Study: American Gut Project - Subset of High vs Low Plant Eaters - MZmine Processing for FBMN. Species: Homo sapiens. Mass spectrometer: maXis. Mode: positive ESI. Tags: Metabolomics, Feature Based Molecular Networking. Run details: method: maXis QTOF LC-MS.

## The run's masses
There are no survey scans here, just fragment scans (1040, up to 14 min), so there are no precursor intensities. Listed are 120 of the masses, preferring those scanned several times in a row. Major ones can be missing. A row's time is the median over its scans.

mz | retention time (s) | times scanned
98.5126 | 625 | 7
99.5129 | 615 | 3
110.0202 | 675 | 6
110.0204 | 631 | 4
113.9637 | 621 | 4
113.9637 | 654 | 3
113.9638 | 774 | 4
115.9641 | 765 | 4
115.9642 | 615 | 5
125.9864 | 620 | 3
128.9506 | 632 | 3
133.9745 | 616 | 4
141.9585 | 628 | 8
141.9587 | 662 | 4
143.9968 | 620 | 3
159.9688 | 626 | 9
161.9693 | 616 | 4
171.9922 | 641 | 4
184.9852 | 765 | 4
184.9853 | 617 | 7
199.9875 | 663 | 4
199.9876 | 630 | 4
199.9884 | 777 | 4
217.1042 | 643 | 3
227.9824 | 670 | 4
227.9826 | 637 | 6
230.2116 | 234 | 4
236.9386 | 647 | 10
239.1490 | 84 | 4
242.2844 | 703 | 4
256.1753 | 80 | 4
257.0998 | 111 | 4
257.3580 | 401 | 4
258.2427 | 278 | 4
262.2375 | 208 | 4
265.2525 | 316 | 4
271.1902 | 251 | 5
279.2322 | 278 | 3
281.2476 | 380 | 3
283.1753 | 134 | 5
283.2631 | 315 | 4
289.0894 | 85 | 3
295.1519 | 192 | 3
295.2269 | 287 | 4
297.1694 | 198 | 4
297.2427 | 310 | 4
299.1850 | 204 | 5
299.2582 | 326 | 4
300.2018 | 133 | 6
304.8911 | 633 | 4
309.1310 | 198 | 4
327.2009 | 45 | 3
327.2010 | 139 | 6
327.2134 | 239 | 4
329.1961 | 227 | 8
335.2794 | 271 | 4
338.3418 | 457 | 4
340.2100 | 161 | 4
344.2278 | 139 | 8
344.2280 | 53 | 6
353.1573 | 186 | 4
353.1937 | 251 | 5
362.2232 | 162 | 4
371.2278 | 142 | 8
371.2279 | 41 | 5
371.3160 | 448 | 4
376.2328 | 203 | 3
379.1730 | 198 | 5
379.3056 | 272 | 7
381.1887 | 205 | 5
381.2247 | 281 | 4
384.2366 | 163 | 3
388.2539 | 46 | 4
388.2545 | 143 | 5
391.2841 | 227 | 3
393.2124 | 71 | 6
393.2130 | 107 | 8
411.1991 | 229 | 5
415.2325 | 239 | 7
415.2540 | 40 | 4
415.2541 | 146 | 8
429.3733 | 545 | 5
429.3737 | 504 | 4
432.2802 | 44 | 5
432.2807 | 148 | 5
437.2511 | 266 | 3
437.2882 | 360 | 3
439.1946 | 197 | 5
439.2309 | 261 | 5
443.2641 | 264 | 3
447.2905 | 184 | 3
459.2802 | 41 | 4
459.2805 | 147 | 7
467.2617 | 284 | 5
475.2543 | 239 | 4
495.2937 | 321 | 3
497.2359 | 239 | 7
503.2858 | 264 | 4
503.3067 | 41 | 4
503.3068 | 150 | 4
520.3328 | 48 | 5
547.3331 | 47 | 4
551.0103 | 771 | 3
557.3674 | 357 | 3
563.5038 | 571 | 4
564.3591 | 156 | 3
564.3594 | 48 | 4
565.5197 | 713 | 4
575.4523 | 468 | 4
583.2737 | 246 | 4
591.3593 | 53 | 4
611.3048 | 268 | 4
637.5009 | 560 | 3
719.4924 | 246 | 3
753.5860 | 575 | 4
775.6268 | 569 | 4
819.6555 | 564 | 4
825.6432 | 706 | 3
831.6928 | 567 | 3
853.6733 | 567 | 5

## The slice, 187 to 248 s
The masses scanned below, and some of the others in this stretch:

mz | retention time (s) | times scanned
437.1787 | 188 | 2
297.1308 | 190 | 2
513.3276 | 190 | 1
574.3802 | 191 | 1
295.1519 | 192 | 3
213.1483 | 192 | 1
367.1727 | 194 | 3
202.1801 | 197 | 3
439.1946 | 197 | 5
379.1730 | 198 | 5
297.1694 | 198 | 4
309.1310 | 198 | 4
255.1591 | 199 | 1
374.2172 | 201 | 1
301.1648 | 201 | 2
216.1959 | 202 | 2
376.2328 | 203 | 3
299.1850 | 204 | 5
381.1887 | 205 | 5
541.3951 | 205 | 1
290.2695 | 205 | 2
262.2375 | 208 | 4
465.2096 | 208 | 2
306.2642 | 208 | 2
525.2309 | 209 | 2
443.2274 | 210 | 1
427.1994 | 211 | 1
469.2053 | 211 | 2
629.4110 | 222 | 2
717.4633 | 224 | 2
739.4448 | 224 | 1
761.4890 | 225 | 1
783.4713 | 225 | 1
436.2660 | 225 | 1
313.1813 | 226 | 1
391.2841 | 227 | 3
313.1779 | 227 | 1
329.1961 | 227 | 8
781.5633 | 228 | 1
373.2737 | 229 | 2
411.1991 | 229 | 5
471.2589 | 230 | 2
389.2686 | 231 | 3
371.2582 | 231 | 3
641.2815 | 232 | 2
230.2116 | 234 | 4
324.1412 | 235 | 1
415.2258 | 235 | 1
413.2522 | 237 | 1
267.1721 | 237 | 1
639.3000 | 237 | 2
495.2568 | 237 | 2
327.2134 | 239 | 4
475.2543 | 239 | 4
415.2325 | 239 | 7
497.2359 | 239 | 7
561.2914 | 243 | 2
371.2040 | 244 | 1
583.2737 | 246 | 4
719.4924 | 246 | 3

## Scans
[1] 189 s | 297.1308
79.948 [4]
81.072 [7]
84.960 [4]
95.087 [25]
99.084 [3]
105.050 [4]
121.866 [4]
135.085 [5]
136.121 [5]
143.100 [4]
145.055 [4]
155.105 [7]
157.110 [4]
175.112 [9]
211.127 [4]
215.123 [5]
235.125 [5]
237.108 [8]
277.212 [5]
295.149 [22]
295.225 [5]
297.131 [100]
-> Best ion formula, uncertain: C13H22NaO6+.

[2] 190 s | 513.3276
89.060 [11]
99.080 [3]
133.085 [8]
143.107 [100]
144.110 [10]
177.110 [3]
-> Best ion formula, uncertain: C24H49O11+. This ion alone may not settle the call. Confidence 0.89.

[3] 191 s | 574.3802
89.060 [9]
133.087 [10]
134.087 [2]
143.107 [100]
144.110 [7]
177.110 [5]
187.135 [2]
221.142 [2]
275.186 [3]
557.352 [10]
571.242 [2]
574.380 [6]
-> [M+NH4]+ of C26H52O12, probably CCCCCC(=O)OCCOCCOCCOCCOCCOCCOCCOCCOCCOCCO. Confidence 0.71. Likely class: Fatty Acyls.
Structure candidates for C26H52O12 [M+NH4]+, most likely first:
  CCCCCC(=O)OCCOCCOCCOCCOCCOCCOCCOCCOCCOCCO (0.71)
  CCC(C)(C)C(=O)OCCOCCOCCOCCOCCOCCOCCOCCOCCOCCO (0.04)
  other (0.25)

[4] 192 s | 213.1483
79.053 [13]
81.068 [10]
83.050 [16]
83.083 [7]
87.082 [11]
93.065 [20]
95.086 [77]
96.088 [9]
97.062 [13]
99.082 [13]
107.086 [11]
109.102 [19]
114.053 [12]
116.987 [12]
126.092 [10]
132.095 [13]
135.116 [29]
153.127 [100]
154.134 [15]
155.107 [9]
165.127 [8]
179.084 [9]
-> Precursor loses C2H4O2 to 153.127. Composition C12H21O3+; not identified further. This scan alone may not settle the call. Confidence 0.94.
Structure candidates for C12H20O3 [M+H]+, most likely first:
  CC(=O)OC1CC2(C)CCC1C(C)(C)O2 (0.13)
  2-Acetoxy-1,8-cineole, (+)-endo-, CC(=O)OC1CC2CCC1(C)OC2(C)C (0.05)
  COC1(C)CC2OCC3CCCCC32O1 (0.03)
  other (0.79)

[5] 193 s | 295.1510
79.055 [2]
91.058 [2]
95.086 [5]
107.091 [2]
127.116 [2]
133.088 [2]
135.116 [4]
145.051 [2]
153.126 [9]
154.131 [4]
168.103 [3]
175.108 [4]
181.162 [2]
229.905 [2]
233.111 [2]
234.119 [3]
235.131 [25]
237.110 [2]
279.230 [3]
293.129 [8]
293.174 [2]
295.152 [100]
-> Precursor loses C2H4O2 to 235.131. Best ion formula, uncertain: C14H24NaO5+.

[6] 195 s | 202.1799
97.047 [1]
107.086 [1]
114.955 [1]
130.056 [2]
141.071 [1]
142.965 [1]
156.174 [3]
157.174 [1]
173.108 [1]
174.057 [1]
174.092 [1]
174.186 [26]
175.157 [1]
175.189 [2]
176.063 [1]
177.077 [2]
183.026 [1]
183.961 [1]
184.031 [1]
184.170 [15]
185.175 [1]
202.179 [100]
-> Precursor loses H2O to 184.170, CO to 174.186. C11H24NO2+; most likely C11H23NO2 as [M+H]+. No structure assigned. This scan alone may not settle the call. Confidence 0.88.

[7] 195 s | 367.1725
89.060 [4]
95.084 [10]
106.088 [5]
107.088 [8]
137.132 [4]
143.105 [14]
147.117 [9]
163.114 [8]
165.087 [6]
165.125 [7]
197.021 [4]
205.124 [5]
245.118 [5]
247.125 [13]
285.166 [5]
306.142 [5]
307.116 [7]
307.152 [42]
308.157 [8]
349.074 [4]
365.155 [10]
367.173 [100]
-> Precursor loses C2H4O2 to 307.152. Best ion formula, uncertain: C17H28NaO7+.

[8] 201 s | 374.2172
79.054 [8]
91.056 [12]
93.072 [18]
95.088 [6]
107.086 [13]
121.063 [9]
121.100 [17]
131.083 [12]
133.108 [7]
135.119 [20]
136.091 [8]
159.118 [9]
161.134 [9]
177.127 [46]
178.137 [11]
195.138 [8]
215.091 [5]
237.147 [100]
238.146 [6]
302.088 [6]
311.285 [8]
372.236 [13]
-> Best ion formula, uncertain: C18H32NO7+.

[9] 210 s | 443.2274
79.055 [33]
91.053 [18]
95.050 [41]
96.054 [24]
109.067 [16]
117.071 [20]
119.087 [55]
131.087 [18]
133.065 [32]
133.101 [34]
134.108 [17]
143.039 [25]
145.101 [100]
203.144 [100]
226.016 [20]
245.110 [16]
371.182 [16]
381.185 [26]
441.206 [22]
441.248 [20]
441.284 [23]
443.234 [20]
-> Best ion formula, uncertain: C22H35O9+.

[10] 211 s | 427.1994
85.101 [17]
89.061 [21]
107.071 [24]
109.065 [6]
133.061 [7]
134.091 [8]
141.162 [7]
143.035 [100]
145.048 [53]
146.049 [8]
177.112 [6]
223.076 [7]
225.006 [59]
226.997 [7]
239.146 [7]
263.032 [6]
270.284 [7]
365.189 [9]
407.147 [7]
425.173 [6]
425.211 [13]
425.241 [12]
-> By mass alone: 109.065 C7H9O+, 85.101 C6H13+.

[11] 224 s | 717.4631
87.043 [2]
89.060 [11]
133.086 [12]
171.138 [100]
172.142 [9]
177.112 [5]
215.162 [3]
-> [M+H]+ of C34H68O15, probably CCCCCCCC(=O)OCCOCCOCCOCCOCCOCCOCCOCCOCCOCCOCCOCCOCCO. Confidence 0.75. Likely class: Fatty Acyls.
Structure candidates for C34H68O15 [M+H]+, most likely first:
  CCCCCCCC(=O)OCCOCCOCCOCCOCCOCCOCCOCCOCCOCCOCCOCCOCCO (0.75)
  other (0.25)

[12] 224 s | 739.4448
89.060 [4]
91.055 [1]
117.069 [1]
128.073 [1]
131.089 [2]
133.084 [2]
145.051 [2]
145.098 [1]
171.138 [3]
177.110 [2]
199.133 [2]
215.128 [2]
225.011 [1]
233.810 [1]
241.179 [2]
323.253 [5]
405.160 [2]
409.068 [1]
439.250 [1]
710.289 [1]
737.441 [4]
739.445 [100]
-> Comes out with scan 11, and the two masses fit one molecule, C34H68O15, as [M+H]+ there and [M+Na]+ here. The ion is then C34H68NaO15+.

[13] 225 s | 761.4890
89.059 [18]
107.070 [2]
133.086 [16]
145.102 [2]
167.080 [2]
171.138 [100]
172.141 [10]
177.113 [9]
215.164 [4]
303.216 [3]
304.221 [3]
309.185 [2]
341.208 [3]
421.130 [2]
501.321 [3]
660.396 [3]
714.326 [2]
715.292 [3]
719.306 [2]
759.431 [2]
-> [M+H]+ of C36H72O16; best candidate, uncertain: CCCCCCCC(=O)OCCOCCOCCOCCOCCOCCOCCOCCOCCOCCOCCOCCOCCOCCO. Confidence 0.66. Likely class: Fatty Acyls.
Structure candidates for C36H72O16 [M+H]+, most likely first:
  CCCCCCCC(=O)OCCOCCOCCOCCOCCOCCOCCOCCOCCOCCOCCOCCOCCOCCO (0.66)
  CCCCC(CC)C(=O)OCCOCCOCCOCCOCCOCCOCCOCCOCCOCCOCCOCCOCCOCCO (0.06)
  other (0.28)

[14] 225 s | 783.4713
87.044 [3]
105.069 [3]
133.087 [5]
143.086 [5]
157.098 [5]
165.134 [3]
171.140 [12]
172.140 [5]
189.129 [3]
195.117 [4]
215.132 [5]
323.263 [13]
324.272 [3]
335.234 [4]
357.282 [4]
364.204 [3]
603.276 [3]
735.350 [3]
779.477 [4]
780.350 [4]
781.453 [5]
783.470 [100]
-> Appears at about the same time as scan 13, and together they fit one molecule, C36H72O16, as [M+H]+ there and [M+Na]+ here. The ion is then C36H72NaO16+.

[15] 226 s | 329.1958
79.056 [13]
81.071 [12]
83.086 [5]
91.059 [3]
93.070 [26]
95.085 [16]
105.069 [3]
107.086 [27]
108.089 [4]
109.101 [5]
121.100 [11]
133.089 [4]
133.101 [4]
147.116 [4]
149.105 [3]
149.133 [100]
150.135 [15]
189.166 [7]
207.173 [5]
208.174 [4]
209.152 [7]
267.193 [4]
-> Precursor loses C6H12O6 to 149.133. C17H29O6+; most likely C17H28O6 as [M+H]+. No structure assigned. Confidence 0.87. Likely class: Carboxylic acids and derivatives.

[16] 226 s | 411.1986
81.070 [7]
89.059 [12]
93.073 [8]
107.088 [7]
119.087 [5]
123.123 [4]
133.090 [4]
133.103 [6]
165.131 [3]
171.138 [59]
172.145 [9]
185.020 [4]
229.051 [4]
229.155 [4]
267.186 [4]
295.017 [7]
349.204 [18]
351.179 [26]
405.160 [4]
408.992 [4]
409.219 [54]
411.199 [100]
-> Precursor loses C2H4O2 to 351.179. Best ion formula, uncertain: C19H32NaO8+. Confidence 0.78.

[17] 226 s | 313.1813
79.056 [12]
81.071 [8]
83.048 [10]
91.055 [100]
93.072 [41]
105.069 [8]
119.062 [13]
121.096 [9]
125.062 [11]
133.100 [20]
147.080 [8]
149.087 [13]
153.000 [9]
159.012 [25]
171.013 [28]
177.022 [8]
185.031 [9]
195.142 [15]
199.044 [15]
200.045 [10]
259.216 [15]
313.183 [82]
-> By mass alone: 105.069 C8H9+, 91.055 C7H7+, 81.071 C6H9+. Often a marker: 91.055 (benzyl or tropylium); isomers are possible.

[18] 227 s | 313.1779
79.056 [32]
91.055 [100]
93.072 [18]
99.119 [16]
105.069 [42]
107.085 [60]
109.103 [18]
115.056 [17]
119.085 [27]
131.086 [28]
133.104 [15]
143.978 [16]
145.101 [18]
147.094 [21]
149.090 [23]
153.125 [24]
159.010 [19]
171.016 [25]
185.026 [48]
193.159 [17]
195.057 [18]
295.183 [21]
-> Best ion formula, uncertain: C18H26NaO3+.

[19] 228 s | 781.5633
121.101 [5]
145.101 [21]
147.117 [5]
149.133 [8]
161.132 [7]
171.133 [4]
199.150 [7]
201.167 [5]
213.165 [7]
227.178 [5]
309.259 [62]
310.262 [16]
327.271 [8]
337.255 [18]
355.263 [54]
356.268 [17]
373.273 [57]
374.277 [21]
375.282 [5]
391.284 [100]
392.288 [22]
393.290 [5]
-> Best ion formula, uncertain: C48H77O8+. This ion alone may not settle the call. Confidence 0.65.

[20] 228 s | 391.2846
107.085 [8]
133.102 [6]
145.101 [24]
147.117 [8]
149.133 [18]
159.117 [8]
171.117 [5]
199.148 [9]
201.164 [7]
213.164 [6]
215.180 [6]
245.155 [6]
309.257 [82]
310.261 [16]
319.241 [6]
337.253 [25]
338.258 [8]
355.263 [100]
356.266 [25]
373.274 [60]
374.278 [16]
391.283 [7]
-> Putatively 12-Ketolithocholic acid (C24H38O4, [M+H]+): CC(CCC(=O)O)C1CCC2C3CCC4CC(O)CCC4(C)C3CC(=O)C12C No standard was run, so an isomer is possible. (Lipids and lipid-like molecules > Steroids and steroid derivatives)

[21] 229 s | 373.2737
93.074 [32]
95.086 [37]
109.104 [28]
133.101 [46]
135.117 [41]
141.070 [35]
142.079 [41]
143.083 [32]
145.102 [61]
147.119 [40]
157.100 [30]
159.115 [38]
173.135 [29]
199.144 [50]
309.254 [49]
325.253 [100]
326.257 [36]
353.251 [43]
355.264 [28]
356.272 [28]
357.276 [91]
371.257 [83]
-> Elutes with scan 20, and together they fit one molecule, C24H38O4, as [M+H]+ there and [M+H-H2O]+ here. That would make the ion C24H37O3+.

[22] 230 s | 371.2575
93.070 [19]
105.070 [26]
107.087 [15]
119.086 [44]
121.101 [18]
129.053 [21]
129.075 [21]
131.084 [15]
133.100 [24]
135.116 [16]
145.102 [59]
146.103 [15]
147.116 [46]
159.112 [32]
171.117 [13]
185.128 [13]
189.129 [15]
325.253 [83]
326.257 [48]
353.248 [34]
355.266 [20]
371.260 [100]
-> Precursor loses H2O to 353.248, CH2O2 to 325.253. Composition C24H35O3+; not identified further. This scan alone may not settle the call.

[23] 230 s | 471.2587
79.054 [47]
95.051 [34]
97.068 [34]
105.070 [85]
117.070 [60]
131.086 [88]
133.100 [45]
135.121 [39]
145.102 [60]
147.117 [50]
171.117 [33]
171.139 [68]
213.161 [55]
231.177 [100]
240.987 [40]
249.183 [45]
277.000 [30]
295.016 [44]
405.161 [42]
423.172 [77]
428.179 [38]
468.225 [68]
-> Best ion formula, uncertain: C24H39O9+. Much of the strong signal is not assigned to this ion.

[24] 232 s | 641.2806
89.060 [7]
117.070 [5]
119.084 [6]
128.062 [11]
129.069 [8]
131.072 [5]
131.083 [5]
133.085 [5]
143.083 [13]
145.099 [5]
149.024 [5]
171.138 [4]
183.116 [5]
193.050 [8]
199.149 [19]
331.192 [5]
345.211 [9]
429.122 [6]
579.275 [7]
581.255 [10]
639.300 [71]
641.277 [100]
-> By mass alone: 171.138 C10H19O2+, 129.069 C10H9+, 117.070 C9H9+, 89.060 C4H9O2+.

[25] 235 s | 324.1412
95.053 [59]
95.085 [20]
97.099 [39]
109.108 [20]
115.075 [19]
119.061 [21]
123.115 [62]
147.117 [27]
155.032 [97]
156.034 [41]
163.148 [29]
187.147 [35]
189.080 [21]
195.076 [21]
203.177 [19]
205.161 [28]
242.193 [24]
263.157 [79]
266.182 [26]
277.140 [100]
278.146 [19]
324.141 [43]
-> By mass alone: 147.117 C11H15+, 119.061 C7H7N2+.

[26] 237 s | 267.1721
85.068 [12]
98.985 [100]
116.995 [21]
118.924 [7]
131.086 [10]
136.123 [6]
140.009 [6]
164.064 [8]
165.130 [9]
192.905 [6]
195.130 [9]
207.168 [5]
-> C12H28O4P+; most likely C12H27O4P as [M+H]+. No structure assigned. Confidence 0.87. Likely class: Organic phosphoric acids and derivatives.
Structure candidates for C12H27O4P [M+H]+, most likely first:
  Tributyl phosphate, CCCCOP(=O)(OCCCC)OCCCC (0.22)
  other (0.78)

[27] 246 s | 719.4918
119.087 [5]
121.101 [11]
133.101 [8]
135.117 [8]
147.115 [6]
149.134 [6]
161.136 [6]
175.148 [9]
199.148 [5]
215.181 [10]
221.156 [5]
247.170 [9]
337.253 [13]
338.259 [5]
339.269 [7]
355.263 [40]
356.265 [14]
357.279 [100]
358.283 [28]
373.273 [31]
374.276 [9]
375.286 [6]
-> By mass alone: 135.117 C10H15+, 133.101 C10H13+, 121.101 C9H13+.

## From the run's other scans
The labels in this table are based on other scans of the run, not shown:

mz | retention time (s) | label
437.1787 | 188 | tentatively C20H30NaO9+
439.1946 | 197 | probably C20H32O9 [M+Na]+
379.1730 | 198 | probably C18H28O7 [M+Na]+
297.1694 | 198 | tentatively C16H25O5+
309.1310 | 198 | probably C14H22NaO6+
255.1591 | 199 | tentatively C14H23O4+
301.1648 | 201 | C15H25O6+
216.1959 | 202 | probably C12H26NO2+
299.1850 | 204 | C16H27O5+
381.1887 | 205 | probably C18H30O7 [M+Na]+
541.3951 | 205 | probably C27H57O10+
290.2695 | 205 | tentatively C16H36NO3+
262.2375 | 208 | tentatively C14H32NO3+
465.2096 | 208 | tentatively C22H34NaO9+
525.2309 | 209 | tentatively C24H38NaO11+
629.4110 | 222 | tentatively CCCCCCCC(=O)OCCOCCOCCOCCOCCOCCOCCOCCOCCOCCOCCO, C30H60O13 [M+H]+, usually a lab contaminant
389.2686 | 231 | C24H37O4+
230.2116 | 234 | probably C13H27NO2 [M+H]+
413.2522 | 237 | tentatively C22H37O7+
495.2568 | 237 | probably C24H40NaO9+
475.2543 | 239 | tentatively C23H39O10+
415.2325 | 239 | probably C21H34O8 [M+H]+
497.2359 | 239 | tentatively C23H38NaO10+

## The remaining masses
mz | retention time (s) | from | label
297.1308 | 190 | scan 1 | tentatively C13H22NaO6+
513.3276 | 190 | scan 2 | tentatively C24H49O11+
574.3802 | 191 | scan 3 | likely CCCCCC(=O)OCCOCCOCCOCCOCCOCCOCCOCCOCCOCCO, C26H52O12 [M+NH4]+, usually a lab contaminant
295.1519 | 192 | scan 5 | tentatively C14H24NaO5+
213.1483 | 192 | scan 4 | probably C12H21O3+
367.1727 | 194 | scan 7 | tentatively C17H28NaO7+
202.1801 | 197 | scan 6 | probably C11H23NO2 [M+H]+
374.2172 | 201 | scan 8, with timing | probably [M+NH4]+ of the molecule that gives 379.1730 (C18H28O7)
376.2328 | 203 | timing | probably [M+NH4]+ of the molecule that gives 381.1887 (C18H30O7)
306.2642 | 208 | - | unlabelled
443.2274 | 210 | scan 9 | tentatively C22H35O9+
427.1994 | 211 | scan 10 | unlabelled
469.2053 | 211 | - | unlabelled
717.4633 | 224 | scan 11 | likely CCCCCCCC(=O)OCCOCCOCCOCCOCCOCCOCCOCCOCCOCCOCCOCCOCCO, C34H68O15 [M+H]+, usually a lab contaminant
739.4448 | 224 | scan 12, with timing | probably [M+Na]+ of the molecule that gives 717.4633 (C34H68O15), usually a lab contaminant
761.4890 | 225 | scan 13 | tentatively CCCCCCCC(=O)OCCOCCOCCOCCOCCOCCOCCOCCOCCOCCOCCOCCOCCOCCO, C36H72O16 [M+H]+, usually a lab contaminant
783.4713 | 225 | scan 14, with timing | probably [M+Na]+ of the molecule that gives 761.4890 (C36H72O16), usually a lab contaminant
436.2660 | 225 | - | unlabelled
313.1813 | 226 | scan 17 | unlabelled
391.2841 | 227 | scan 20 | putatively 12-Ketolithocholic acid, C24H38O4 [M+H]+
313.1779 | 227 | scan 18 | tentatively C18H26NaO3+
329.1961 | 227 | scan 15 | probably C17H28O6 [M+H]+
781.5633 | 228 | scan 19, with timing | probably [2M+H]+ of the molecule that gives 391.2841 (putatively 12-Ketolithocholic acid)
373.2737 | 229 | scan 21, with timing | probably [M+H-H2O]+ of the molecule that gives 391.2841 (putatively 12-Ketolithocholic acid)
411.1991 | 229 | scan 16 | tentatively C19H32NaO8+
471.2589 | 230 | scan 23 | tentatively C24H39O9+ (the spectrum may be mixed)
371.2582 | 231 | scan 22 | probably C24H35O3+
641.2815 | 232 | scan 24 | unlabelled
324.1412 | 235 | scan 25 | unlabelled
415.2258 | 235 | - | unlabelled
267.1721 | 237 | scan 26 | probably C12H27O4P [M+H]+
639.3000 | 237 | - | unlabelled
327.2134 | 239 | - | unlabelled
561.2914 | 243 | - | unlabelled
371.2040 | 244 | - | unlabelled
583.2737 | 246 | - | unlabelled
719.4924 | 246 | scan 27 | unlabelled

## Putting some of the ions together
- At 198 s, 2 masses probably come from one molecule, C18H28O7: 379.1730 [M+Na]+ and 374.2172 [M+NH4]+.
- At 205 s, 2 masses probably come from one molecule, C18H30O7: 381.1887 [M+Na]+ and 376.2328 [M+NH4]+.
- At 224 s, 2 masses probably come from one molecule, likely CCCCCCCC(=O)OCCOCCOCCOCCOCCOCCOCCOCCOCCOCCOCCOCCOCCO (C34H68O15), usually a lab contaminant: 717.4633 [M+H]+ and 739.4448 [M+Na]+.
- At 225 s, 2 masses probably come from one molecule, tentatively CCCCCCCC(=O)OCCOCCOCCOCCOCCOCCOCCOCCOCCOCCOCCOCCOCCOCCO (C36H72O16), usually a lab contaminant: 761.4890 [M+H]+ and 783.4713 [M+Na]+.
- At 227 s, 3 masses probably come from one molecule, putatively 12-Ketolithocholic acid (C24H38O4): 391.2841 [M+H]+, 373.2737 [M+H-H2O]+ and 781.5633 [2M+H]+.